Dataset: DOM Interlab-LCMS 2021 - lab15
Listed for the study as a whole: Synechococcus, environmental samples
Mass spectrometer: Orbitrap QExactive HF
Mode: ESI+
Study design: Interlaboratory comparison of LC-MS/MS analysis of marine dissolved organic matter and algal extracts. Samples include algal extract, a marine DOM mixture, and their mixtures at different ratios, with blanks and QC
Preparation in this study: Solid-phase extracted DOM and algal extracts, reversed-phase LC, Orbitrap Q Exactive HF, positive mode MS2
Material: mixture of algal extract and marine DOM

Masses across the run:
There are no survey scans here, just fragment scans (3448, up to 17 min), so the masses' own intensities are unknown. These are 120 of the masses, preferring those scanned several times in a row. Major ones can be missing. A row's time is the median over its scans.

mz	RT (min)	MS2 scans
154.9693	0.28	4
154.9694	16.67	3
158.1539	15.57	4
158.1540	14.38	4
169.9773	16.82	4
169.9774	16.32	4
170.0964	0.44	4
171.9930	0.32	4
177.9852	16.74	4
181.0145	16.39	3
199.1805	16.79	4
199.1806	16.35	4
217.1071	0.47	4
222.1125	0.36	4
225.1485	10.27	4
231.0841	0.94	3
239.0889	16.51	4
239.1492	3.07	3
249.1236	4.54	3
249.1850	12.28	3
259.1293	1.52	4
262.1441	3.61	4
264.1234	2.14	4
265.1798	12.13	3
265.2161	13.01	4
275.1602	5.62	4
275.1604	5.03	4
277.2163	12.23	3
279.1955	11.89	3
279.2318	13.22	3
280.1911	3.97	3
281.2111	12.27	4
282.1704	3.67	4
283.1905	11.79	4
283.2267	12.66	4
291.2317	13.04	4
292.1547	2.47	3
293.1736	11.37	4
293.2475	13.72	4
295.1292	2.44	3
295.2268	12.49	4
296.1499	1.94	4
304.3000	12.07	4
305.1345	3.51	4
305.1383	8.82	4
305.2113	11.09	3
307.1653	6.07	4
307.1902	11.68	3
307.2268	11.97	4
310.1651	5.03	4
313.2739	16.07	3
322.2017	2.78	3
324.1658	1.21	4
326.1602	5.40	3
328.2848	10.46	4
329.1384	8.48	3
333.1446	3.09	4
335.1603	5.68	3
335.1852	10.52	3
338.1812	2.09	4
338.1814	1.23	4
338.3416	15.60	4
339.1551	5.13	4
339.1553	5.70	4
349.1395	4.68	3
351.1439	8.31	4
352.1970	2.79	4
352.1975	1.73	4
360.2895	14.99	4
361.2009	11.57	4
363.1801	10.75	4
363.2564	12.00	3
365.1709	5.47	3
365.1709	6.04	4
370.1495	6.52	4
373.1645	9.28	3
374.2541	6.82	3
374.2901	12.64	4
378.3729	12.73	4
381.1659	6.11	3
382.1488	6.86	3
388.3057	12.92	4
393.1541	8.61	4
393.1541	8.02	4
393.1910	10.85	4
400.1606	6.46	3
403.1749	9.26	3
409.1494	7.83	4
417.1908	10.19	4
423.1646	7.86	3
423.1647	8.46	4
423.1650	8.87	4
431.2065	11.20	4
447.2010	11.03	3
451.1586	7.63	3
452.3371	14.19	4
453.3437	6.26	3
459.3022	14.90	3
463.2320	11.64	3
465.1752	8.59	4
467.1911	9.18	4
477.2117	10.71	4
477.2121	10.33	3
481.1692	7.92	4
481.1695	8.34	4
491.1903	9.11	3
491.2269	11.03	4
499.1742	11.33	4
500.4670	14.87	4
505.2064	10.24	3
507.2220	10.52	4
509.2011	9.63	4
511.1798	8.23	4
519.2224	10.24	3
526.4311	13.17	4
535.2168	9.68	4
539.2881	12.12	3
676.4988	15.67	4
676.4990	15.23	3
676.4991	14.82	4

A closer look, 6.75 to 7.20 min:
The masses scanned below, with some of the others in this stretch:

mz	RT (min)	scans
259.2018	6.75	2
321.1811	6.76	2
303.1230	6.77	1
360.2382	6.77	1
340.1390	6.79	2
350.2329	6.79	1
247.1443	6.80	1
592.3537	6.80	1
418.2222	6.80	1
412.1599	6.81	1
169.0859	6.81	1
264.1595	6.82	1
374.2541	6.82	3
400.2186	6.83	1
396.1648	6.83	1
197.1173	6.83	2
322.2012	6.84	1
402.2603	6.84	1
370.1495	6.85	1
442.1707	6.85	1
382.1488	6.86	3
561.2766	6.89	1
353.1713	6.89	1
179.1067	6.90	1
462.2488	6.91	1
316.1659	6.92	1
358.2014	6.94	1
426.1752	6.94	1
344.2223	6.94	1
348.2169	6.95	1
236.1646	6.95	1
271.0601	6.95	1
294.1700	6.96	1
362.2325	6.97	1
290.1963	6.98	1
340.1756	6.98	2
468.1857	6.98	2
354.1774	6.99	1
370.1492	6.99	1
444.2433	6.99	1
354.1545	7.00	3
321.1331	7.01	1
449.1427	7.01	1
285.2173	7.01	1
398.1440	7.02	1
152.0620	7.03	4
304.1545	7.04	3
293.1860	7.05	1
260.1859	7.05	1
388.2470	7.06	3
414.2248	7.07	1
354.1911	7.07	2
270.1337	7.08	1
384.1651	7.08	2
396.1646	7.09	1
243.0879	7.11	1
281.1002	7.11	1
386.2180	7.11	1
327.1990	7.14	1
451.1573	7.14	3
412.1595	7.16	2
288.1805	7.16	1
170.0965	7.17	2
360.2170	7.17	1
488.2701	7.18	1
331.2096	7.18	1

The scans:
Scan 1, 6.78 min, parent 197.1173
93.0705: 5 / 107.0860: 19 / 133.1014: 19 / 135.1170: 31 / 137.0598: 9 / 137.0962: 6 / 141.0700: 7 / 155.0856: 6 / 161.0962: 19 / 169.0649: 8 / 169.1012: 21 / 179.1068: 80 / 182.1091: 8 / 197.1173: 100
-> [M+H]+ of C11H16O3. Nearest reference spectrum Loliolide, CC1(C)CC(O)CC2(C)OC(=O)C=C12; the fit is partial, so an isomer is as likely. Class: Benzofurans.
Peak assignments:
197.1173: C11H17O3+ precursor
179.1068: C11H15O2+ loss of H2O
161.0962: C11H13O+ loss of 2 H2O
137.0962: C9H13O+ loss of C2H4O2
137.0598: C8H9O2+ loss of C3H8O
135.1170: C10H15+ loss of CH2O3
133.1014: C10H13+ loss of CH2O2 + H2O
107.0860: C8H11+ loss of C3H6O3
93.0705: C7H9+

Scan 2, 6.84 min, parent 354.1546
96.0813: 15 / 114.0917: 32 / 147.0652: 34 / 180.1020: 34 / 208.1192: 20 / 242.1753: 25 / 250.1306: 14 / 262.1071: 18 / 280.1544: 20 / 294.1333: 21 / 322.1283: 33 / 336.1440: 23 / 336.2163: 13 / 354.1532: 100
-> Likely formula C17H23NO7 ([M+H]+, ion C17H24NO7+).
Peak assignments:
354.1532: C17H24NO7+ precursor
336.1440: C17H22NO6+ loss of H2O
322.1283: C16H20NO6+ loss of CH4O
294.1333: C15H20NO5+ loss of C2H4O2
280.1544: C15H22NO4+ loss of C2H2O3
262.1071: C14H16NO4+ loss of C3H8O3
208.1192: C8H18NO5+
180.1020: C10H14NO2+
147.0652: C6H11O4+
114.0917: C6H12NO+
96.0813: C6H10N+

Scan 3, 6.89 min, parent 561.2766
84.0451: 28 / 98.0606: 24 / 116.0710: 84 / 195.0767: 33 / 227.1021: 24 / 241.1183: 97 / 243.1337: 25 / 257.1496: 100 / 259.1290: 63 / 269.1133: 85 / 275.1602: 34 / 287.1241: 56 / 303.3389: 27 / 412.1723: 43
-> Ranked ion formulas (unconfirmed): C24H41N4O11+, score 0.57. If right, neutral C24H40N4O11, [M+H]+. If C24H41N4O11+: assigned ions: 412.1723 C18H26N3O8+, 287.1241 C12H19N2O6+, 275.1602 C12H23N2O5+, 269.1133 C12H17N2O5+, 259.1290 C11H19N2O5+, 257.1496 C12H21N2O4+, 243.1337 C11H19N2O4+, 241.1183 C11H17N2O4+, 227.1021 C10H15N2O4+, 195.0767 C9H11N2O3+, 116.0710 C5H10NO2+, 98.0606 C5H8NO+, 84.0451 C4H6NO+.

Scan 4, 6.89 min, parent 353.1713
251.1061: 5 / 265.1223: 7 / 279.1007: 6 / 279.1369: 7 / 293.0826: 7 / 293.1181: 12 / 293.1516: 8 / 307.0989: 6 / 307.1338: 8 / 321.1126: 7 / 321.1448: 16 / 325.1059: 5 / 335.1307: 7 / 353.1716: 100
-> Ion formula probably C20H26NaO4+. This ion alone may not settle the call.

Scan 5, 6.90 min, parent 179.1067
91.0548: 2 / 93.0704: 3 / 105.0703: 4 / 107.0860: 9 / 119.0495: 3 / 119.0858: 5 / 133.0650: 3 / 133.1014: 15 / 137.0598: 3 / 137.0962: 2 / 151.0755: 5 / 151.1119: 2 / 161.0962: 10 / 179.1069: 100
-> Appears at about the same time as scan 1, and together they fit one molecule, C11H16O3, as [M+H]+ there and [M+H-H2O]+ here. The ion is then C11H15O2+.
Peak assignments:
179.1069: C11H15O2+ precursor
161.0962: C11H13O+ loss of H2O
151.1119: C10H15O+ loss of CO
151.0755: C9H11O2+ loss of C2H4
137.0962: C9H13O+ loss of C2H2O
137.0598: C8H9O2+ loss of C3H6
133.1014: C10H13+ loss of CH2O2
133.0650: C9H9O+ loss of C2H6O
119.0858: C9H11+ loss of C2H4O2
119.0495: C8H7O+ loss of C3H8O
107.0860: C8H11+ loss of C3H4O2
105.0703: C8H9+ loss of C3H6O2
93.0704: C7H9+ loss of C4H6O2
91.0548: C7H7+ loss of C4H8O2

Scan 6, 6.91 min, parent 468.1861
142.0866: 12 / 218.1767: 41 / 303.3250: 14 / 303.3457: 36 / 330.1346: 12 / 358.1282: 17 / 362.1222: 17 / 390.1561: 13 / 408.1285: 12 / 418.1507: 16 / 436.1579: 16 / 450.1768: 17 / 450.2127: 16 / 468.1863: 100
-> Losses from the precursor: H2O to 450.1768. Small ions: 142.0866 C7H12NO2+.

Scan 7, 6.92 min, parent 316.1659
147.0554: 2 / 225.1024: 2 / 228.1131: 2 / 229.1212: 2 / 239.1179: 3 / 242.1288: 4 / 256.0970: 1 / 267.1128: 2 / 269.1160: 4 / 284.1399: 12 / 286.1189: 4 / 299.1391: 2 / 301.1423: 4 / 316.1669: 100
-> Likely formula C17H21N3O3 ([M+H]+, ion C17H22N3O3+).
Peak assignments:
316.1669: C17H22N3O3+ precursor
301.1423: C16H19N3O3+•
299.1391: C17H19N2O3+ loss of NH3
286.1189: C15H16N3O3+ loss of C2H6
284.1399: C16H18N3O2+ loss of CH4O
269.1160: C15H15N3O2+•
267.1128: C16H15N2O2+
256.0970: C15H14NO3+ loss of C2H8N2
242.1288: C14H16N3O+ loss of C3H6O2
239.1179: C15H15N2O+ loss of C2H7NO2
229.1212: C13H15N3O+•
228.1131: C13H14N3O+ loss of C4H8O2
225.1024: C14H13N2O+ loss of C3H9NO2
147.0554: C8H7N2O+

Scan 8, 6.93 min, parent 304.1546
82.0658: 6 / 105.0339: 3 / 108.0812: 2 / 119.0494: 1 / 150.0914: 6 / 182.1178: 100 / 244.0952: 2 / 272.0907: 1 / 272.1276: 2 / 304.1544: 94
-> Putatively Cocaine (C17H21NO4, [M+H]+): O=C(OC)C1C(OC(=O)c2ccccc2)CC2CCC1N2C. (Benzenoids / Benzene and substituted derivatives).
Peak assignments:
304.1544: C17H22NO4+ precursor
182.1178: C10H16NO2+ (*C1CC2CCC(C1C(=O)OC)N2C)
150.0914: C9H12NO+
119.0494: C8H7O+
108.0812: C7H10N+
105.0339: C7H5O+ benzoyl
82.0658: C5H8N+

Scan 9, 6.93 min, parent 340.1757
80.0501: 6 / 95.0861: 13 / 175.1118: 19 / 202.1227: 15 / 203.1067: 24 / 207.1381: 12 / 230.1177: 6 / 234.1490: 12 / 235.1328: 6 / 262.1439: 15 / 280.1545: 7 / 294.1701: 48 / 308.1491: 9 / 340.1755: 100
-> Likely formula C17H25NO6 ([M+H]+, ion C17H26NO6+). Class: Carboxylic acids and derivatives.
Peak assignments:
340.1755: C17H26NO6+ precursor
308.1491: C16H22NO5+ loss of CH4O
294.1701: C16H24NO4+ loss of CH2O2
280.1545: C15H22NO4+ loss of C2H4O2
262.1439: C15H20NO3+ loss of C2H6O3
235.1328: C14H19O3+
234.1490: C14H20NO2+
230.1177: C14H16NO2+
207.1381: C13H19O2+
203.1067: C13H15O2+
202.1227: C13H16NO+
175.1118: C12H15O+
95.0861: C7H11+
80.0501: C5H6N+

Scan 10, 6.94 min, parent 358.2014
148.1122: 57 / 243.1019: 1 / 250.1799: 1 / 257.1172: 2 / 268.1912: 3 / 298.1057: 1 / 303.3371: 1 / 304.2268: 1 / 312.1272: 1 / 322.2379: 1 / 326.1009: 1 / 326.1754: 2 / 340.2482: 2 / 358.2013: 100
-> Composition C21H28NO4+; not identified further.
Peak assignments:
358.2013: C21H28NO4+ precursor
326.1754: C20H24NO3+ loss of CH4O
257.1172: C16H17O3+
148.1122: C10H14N+

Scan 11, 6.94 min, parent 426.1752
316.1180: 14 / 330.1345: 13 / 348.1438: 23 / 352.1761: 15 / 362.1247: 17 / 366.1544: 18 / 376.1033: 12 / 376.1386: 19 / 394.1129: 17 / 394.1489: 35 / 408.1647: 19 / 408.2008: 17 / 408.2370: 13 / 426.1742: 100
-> Ion formula probably C20H28NO9+.
Peak assignments:
426.1742: C20H28NO9+ precursor
408.1647: C20H26NO8+ loss of H2O
394.1489: C19H24NO8+ loss of CH4O
376.1386: C19H22NO7+
366.1544: C18H24NO7+ loss of C2H4O2
362.1247: C18H20NO7+
352.1761: C18H26NO6+ loss of C2H2O3
348.1438: C18H22NO6+ loss of C2H6O3
330.1345: C18H20NO5+
316.1180: C17H18NO5+

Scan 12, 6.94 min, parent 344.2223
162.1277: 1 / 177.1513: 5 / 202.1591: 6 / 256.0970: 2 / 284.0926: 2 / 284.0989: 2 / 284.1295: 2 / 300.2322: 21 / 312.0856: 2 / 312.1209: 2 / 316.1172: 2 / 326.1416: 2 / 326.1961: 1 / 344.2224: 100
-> Losses from the precursor: CO2 to 300.2322. Ranked ion formulas (unconfirmed): C21H30NO3+, score 0.68. If right, neutral C21H29NO3, [M+H]+. If C21H30NO3+: fragments: 300.2322 C20H30NO+, 202.1591 C14H20N+, 162.1277 C11H16N+.

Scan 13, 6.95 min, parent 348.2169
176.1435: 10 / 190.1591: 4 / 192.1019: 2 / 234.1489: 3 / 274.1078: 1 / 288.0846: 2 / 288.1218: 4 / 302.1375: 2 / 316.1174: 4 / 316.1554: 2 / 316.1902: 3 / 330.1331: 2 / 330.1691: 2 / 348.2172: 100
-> Likely formula C20H29NO4 ([M+H]+, ion C20H30NO4+).

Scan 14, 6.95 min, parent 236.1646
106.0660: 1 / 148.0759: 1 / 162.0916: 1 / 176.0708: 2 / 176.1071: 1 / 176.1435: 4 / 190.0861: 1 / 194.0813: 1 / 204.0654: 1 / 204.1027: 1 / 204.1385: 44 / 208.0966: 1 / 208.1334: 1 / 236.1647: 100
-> Likely formula C14H21NO2 ([M+H]+, ion C14H22NO2+).
Peak assignments:
236.1647: C14H22NO2+ precursor
204.1385: C13H18NO+ loss of CH4O
176.1435: C12H18N+ loss of C2H4O2

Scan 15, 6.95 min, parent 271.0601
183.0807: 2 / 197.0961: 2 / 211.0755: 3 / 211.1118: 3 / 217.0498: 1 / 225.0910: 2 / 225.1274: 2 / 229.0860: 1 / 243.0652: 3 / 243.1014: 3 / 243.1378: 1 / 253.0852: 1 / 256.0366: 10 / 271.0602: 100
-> Composition C15H11O5+; not identified further.

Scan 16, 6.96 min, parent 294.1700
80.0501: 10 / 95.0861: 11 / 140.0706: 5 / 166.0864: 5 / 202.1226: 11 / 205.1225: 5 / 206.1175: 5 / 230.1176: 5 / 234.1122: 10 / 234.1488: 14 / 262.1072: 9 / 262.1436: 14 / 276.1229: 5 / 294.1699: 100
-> Composition C16H24NO4+; not identified further.
Peak assignments:
294.1699: C16H24NO4+ precursor
262.1436: C15H20NO3+ loss of CH4O
234.1488: C14H20NO2+ loss of C2H4O2
234.1122: C13H16NO3+ loss of C3H8O
230.1176: C14H16NO2+
206.1175: C12H16NO2+ loss of C4H8O2
205.1225: C13H17O2+ loss of C3H7NO2
202.1226: C13H16NO+ loss of C3H8O3
166.0864: C9H12NO2+
140.0706: C7H10NO2+
95.0861: C7H11+
80.0501: C5H6N+

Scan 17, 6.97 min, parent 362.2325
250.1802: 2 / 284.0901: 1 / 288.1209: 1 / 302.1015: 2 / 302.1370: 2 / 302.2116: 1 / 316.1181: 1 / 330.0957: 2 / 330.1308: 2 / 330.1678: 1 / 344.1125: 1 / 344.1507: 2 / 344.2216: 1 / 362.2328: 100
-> Ion formula probably C21H32NO4+.

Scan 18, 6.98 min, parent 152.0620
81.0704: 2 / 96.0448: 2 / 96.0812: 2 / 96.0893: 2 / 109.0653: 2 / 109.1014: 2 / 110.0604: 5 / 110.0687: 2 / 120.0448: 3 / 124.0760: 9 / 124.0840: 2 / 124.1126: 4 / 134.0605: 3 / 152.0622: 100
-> No confident match or formula.

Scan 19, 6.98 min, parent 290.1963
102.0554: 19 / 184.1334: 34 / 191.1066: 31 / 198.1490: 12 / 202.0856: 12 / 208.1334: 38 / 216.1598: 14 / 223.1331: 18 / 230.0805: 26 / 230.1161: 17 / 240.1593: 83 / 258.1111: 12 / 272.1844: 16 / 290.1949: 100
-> Likely formula C14H27NO5 ([M+H]+, ion C14H28NO5+).
Peak assignments:
290.1949: C14H28NO5+ precursor
240.1593: C13H22NO3+
223.1331: C13H19O3+
216.1598: C11H22NO3+ loss of C3H6O2
208.1334: C12H18NO2+
198.1490: C11H20NO2+ loss of C3H8O3
191.1066: C12H15O2+
184.1334: C10H18NO2+
102.0554: C4H8NO2+

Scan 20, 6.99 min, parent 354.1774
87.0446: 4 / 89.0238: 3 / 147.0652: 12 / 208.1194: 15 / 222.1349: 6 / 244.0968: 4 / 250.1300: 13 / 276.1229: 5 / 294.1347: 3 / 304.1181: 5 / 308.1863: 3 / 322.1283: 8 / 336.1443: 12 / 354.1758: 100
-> Losses from the precursor: C5H8O4 to 222.1349, C6H10O4 to 208.1194. Small ions: 89.0238 C3H5O3+, 87.0446 C4H7O2+.

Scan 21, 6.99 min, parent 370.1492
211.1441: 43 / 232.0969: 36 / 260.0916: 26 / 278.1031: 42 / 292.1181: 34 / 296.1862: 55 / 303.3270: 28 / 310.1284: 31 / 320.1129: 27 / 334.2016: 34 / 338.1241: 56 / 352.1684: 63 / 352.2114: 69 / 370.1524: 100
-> Ion formula probably C17H24NO8+. The call may need more than this one scan.
Peak assignments:
370.1524: C17H24NO8+ precursor
338.1241: C16H20NO7+ loss of CH4O
320.1129: C16H18NO6+
310.1284: C15H20NO6+ loss of C2H4O2
292.1181: C15H18NO5+ loss of C2H6O3
278.1031: C14H16NO5+ loss of C3H8O3
260.0916: C14H14NO4+
232.0969: C13H14NO3+

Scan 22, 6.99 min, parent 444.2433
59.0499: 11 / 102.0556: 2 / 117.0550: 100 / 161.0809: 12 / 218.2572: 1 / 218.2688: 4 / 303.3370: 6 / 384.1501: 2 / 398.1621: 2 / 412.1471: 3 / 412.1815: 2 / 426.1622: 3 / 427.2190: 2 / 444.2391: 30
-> Likely formula C18H34O11 ([M+NH4]+, ion C18H38NO11+). Class: Carboxylic acids and derivatives.
Peak assignments:
161.0809: C7H13O4+
117.0550: C5H9O3+
59.0499: C3H7O+
Possible structures for C18H34O11 [M+NH4]+ (probability):
COC(=O)COCCOCCOCCOCCOCCOCCOCC(=O)OC: 46%
O=C(O)CCOCCOCCOCCOCCOCCOCCOCCC(=O)O: 5%
not listed: 49%

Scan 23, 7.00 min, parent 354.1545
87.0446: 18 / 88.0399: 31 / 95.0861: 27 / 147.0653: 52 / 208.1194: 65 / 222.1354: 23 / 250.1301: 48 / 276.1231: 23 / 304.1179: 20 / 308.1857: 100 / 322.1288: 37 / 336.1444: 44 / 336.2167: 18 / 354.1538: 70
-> Ion formula probably C17H24NO7+.
Peak assignments:
354.1538: C17H24NO7+ precursor
336.1444: C17H22NO6+ loss of H2O
322.1288: C16H20NO6+ loss of CH4O
304.1179: C16H18NO5+
276.1231: C15H18NO4+ loss of C2H6O3
147.0653: C6H11O4+
95.0861: C7H11+
88.0399: C3H6NO2+
87.0446: C4H7O2+

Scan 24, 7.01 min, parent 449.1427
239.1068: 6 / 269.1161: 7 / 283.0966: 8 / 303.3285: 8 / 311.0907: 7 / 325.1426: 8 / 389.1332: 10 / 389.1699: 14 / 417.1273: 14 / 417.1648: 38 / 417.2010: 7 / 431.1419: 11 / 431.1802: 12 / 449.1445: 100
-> Not annotated.

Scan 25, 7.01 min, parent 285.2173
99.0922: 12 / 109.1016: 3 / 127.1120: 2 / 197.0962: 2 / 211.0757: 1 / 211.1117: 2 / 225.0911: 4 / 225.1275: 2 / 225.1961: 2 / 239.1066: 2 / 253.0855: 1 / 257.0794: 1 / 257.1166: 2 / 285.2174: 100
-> Ion formula probably C15H29N2O3+.
Peak assignments:
285.2174: C15H29N2O3+ precursor
225.1961: C13H25N2O+ loss of C2H4O2
127.1120: C8H15O+
109.1016: C8H13+
99.0922: C5H11N2+

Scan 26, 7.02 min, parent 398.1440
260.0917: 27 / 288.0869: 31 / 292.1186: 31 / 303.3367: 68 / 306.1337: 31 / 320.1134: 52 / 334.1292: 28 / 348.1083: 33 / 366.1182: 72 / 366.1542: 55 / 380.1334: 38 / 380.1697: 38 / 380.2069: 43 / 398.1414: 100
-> Ion formula probably C18H24NO9+.
Peak assignments:
398.1414: C18H24NO9+ precursor
380.1334: C18H22NO8+ loss of H2O
366.1182: C17H20NO8+ loss of CH4O
348.1083: C17H18NO7+
334.1292: C17H20NO6+ loss of CH2O2 + H2O
320.1134: C16H18NO6+ loss of C2H6O3
306.1337: C16H20NO5+ loss of C2H4O4
292.1186: C15H18NO5+
288.0869: C15H14NO5+
260.0917: C14H14NO4+

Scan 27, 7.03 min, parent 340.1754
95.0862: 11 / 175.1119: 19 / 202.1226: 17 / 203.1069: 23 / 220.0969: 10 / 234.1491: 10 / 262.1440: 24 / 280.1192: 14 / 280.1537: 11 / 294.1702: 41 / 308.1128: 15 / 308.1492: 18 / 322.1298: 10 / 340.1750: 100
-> Likely formula C17H25NO6 ([M+H]+, ion C17H26NO6+). Class: Carboxylic acids and derivatives.
Peak assignments:
340.1750: C17H26NO6+ precursor
308.1492: C16H22NO5+ loss of CH4O
294.1702: C16H24NO4+ loss of CH2O2
280.1192: C14H18NO5+ loss of C3H8O
262.1440: C15H20NO3+ loss of C2H6O3
234.1491: C14H20NO2+
220.0969: C12H14NO3+
203.1069: C13H15O2+
202.1226: C13H16NO+
175.1119: C12H15O+
95.0862: C7H11+

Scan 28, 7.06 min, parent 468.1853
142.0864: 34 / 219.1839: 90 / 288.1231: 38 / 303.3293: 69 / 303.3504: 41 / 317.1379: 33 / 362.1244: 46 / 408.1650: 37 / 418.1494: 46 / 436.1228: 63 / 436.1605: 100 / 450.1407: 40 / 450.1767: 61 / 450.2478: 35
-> Losses from the precursor: H2O to 450.1767, CH4O to 436.1605, C2H4O2 to 408.1650, C6H12O6 to 288.1231. Small ions: 142.0864 C7H12NO2+.

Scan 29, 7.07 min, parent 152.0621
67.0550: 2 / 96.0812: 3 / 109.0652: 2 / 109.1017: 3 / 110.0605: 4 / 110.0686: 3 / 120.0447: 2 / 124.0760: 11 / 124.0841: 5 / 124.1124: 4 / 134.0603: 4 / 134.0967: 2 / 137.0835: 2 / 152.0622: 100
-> Not annotated.

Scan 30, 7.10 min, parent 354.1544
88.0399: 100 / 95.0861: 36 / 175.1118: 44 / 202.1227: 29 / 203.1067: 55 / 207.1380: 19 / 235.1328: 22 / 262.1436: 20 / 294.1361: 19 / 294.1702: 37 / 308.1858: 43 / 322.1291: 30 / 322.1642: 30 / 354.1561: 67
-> Likely formula C17H23NO7 ([M+H]+, ion C17H24NO7+).
Peak assignments:
354.1561: C17H24NO7+ precursor
322.1291: C16H20NO6+ loss of CH4O
262.1436: C15H20NO3+ loss of C2H4O4
235.1328: C14H19O3+
207.1380: C13H19O2+
203.1067: C13H15O2+
202.1227: C13H16NO+
175.1118: C12H15O+
95.0861: C7H11+
88.0399: C3H6NO2+

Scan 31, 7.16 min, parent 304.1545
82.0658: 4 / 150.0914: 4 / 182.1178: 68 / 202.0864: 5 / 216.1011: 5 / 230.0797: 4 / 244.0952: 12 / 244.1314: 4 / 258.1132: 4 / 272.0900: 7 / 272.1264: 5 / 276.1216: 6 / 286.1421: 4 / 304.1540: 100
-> Ion formula probably C17H22NO4+. This ion alone may not settle the call.
Peak assignments:
304.1540: C17H22NO4+ precursor
258.1132: C15H16NO3+ loss of C2H6O
202.0864: C12H12NO2+
182.1178: C10H16NO2+
150.0914: C9H12NO+
82.0658: C5H8N+

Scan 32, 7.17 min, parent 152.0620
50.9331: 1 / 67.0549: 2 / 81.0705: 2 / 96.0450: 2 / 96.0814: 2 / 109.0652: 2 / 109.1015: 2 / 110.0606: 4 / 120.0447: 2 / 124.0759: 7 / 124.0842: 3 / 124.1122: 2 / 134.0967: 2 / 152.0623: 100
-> Unassigned.

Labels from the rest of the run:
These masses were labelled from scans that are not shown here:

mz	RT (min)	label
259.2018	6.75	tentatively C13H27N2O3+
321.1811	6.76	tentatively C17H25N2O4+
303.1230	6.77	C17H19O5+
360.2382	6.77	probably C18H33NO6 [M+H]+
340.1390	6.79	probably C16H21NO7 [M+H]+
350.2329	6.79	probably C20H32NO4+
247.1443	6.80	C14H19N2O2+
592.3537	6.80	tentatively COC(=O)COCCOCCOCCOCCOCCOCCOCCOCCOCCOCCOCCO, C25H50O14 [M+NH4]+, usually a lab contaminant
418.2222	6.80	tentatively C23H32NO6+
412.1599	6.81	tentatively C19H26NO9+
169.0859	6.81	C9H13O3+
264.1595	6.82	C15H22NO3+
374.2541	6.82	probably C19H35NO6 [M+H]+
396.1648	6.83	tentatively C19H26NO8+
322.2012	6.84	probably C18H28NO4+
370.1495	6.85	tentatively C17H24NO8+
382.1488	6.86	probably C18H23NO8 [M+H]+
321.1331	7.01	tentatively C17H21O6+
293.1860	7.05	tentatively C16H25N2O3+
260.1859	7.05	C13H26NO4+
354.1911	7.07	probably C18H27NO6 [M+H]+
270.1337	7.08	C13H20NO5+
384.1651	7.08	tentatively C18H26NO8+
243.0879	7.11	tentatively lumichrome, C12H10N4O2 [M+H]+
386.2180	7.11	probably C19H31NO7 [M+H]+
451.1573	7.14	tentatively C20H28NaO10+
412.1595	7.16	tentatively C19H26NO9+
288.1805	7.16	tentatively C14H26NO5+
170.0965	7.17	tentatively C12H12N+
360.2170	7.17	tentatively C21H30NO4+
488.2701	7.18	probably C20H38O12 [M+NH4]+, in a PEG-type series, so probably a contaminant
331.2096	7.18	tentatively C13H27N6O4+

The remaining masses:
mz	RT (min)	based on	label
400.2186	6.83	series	probably a PEG-type polymer or detergent, in a series 44.026 Da apart in neutral mass
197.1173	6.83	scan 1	tentatively Loliolide or an isomer, C11H16O3 [M+H]+
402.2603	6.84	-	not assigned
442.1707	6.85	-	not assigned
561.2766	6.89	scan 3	not assigned
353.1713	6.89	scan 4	tentatively C20H26NaO4+
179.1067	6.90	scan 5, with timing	probably [M+H-H2O]+ of the molecule that gives 197.1173 (tentatively Loliolide or an isomer)
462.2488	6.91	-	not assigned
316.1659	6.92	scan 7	probably C17H21N3O3 [M+H]+
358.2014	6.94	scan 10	C21H28NO4+
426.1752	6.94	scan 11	tentatively C20H28NO9+
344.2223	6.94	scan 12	not assigned
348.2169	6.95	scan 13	probably C20H29NO4 [M+H]+
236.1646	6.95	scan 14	probably C14H21NO2 [M+H]+
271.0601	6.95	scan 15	probably C15H11O5+
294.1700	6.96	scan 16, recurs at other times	C16H24NO4+ (perhaps background, or a peak's tail)
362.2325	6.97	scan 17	tentatively C21H32NO4+
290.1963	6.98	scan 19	probably C14H27NO5 [M+H]+
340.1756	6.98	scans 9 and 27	probably C17H25NO6 [M+H]+
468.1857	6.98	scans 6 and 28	not assigned
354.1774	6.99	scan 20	not assigned
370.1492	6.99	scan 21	tentatively C17H24NO8+
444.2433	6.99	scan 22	probably C18H34O11 [M+NH4]+, in a PEG-type series, so probably a contaminant
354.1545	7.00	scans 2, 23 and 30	probably C17H23NO7 [M+H]+
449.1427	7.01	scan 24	not assigned
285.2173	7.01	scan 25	tentatively C15H29N2O3+
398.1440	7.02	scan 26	tentatively C18H24NO9+
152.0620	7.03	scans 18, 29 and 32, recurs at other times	not assigned (perhaps background, or a peak's tail)
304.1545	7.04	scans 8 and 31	putatively Cocaine, C17H21NO4 [M+H]+
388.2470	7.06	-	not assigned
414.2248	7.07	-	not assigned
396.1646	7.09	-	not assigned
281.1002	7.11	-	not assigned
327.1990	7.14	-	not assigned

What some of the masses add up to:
- At 6.83 min, 2 masses probably come from one molecule, tentatively Loliolide or an isomer (C11H16O3): 197.1173 [M+H]+ and 179.1067 [M+H-H2O]+.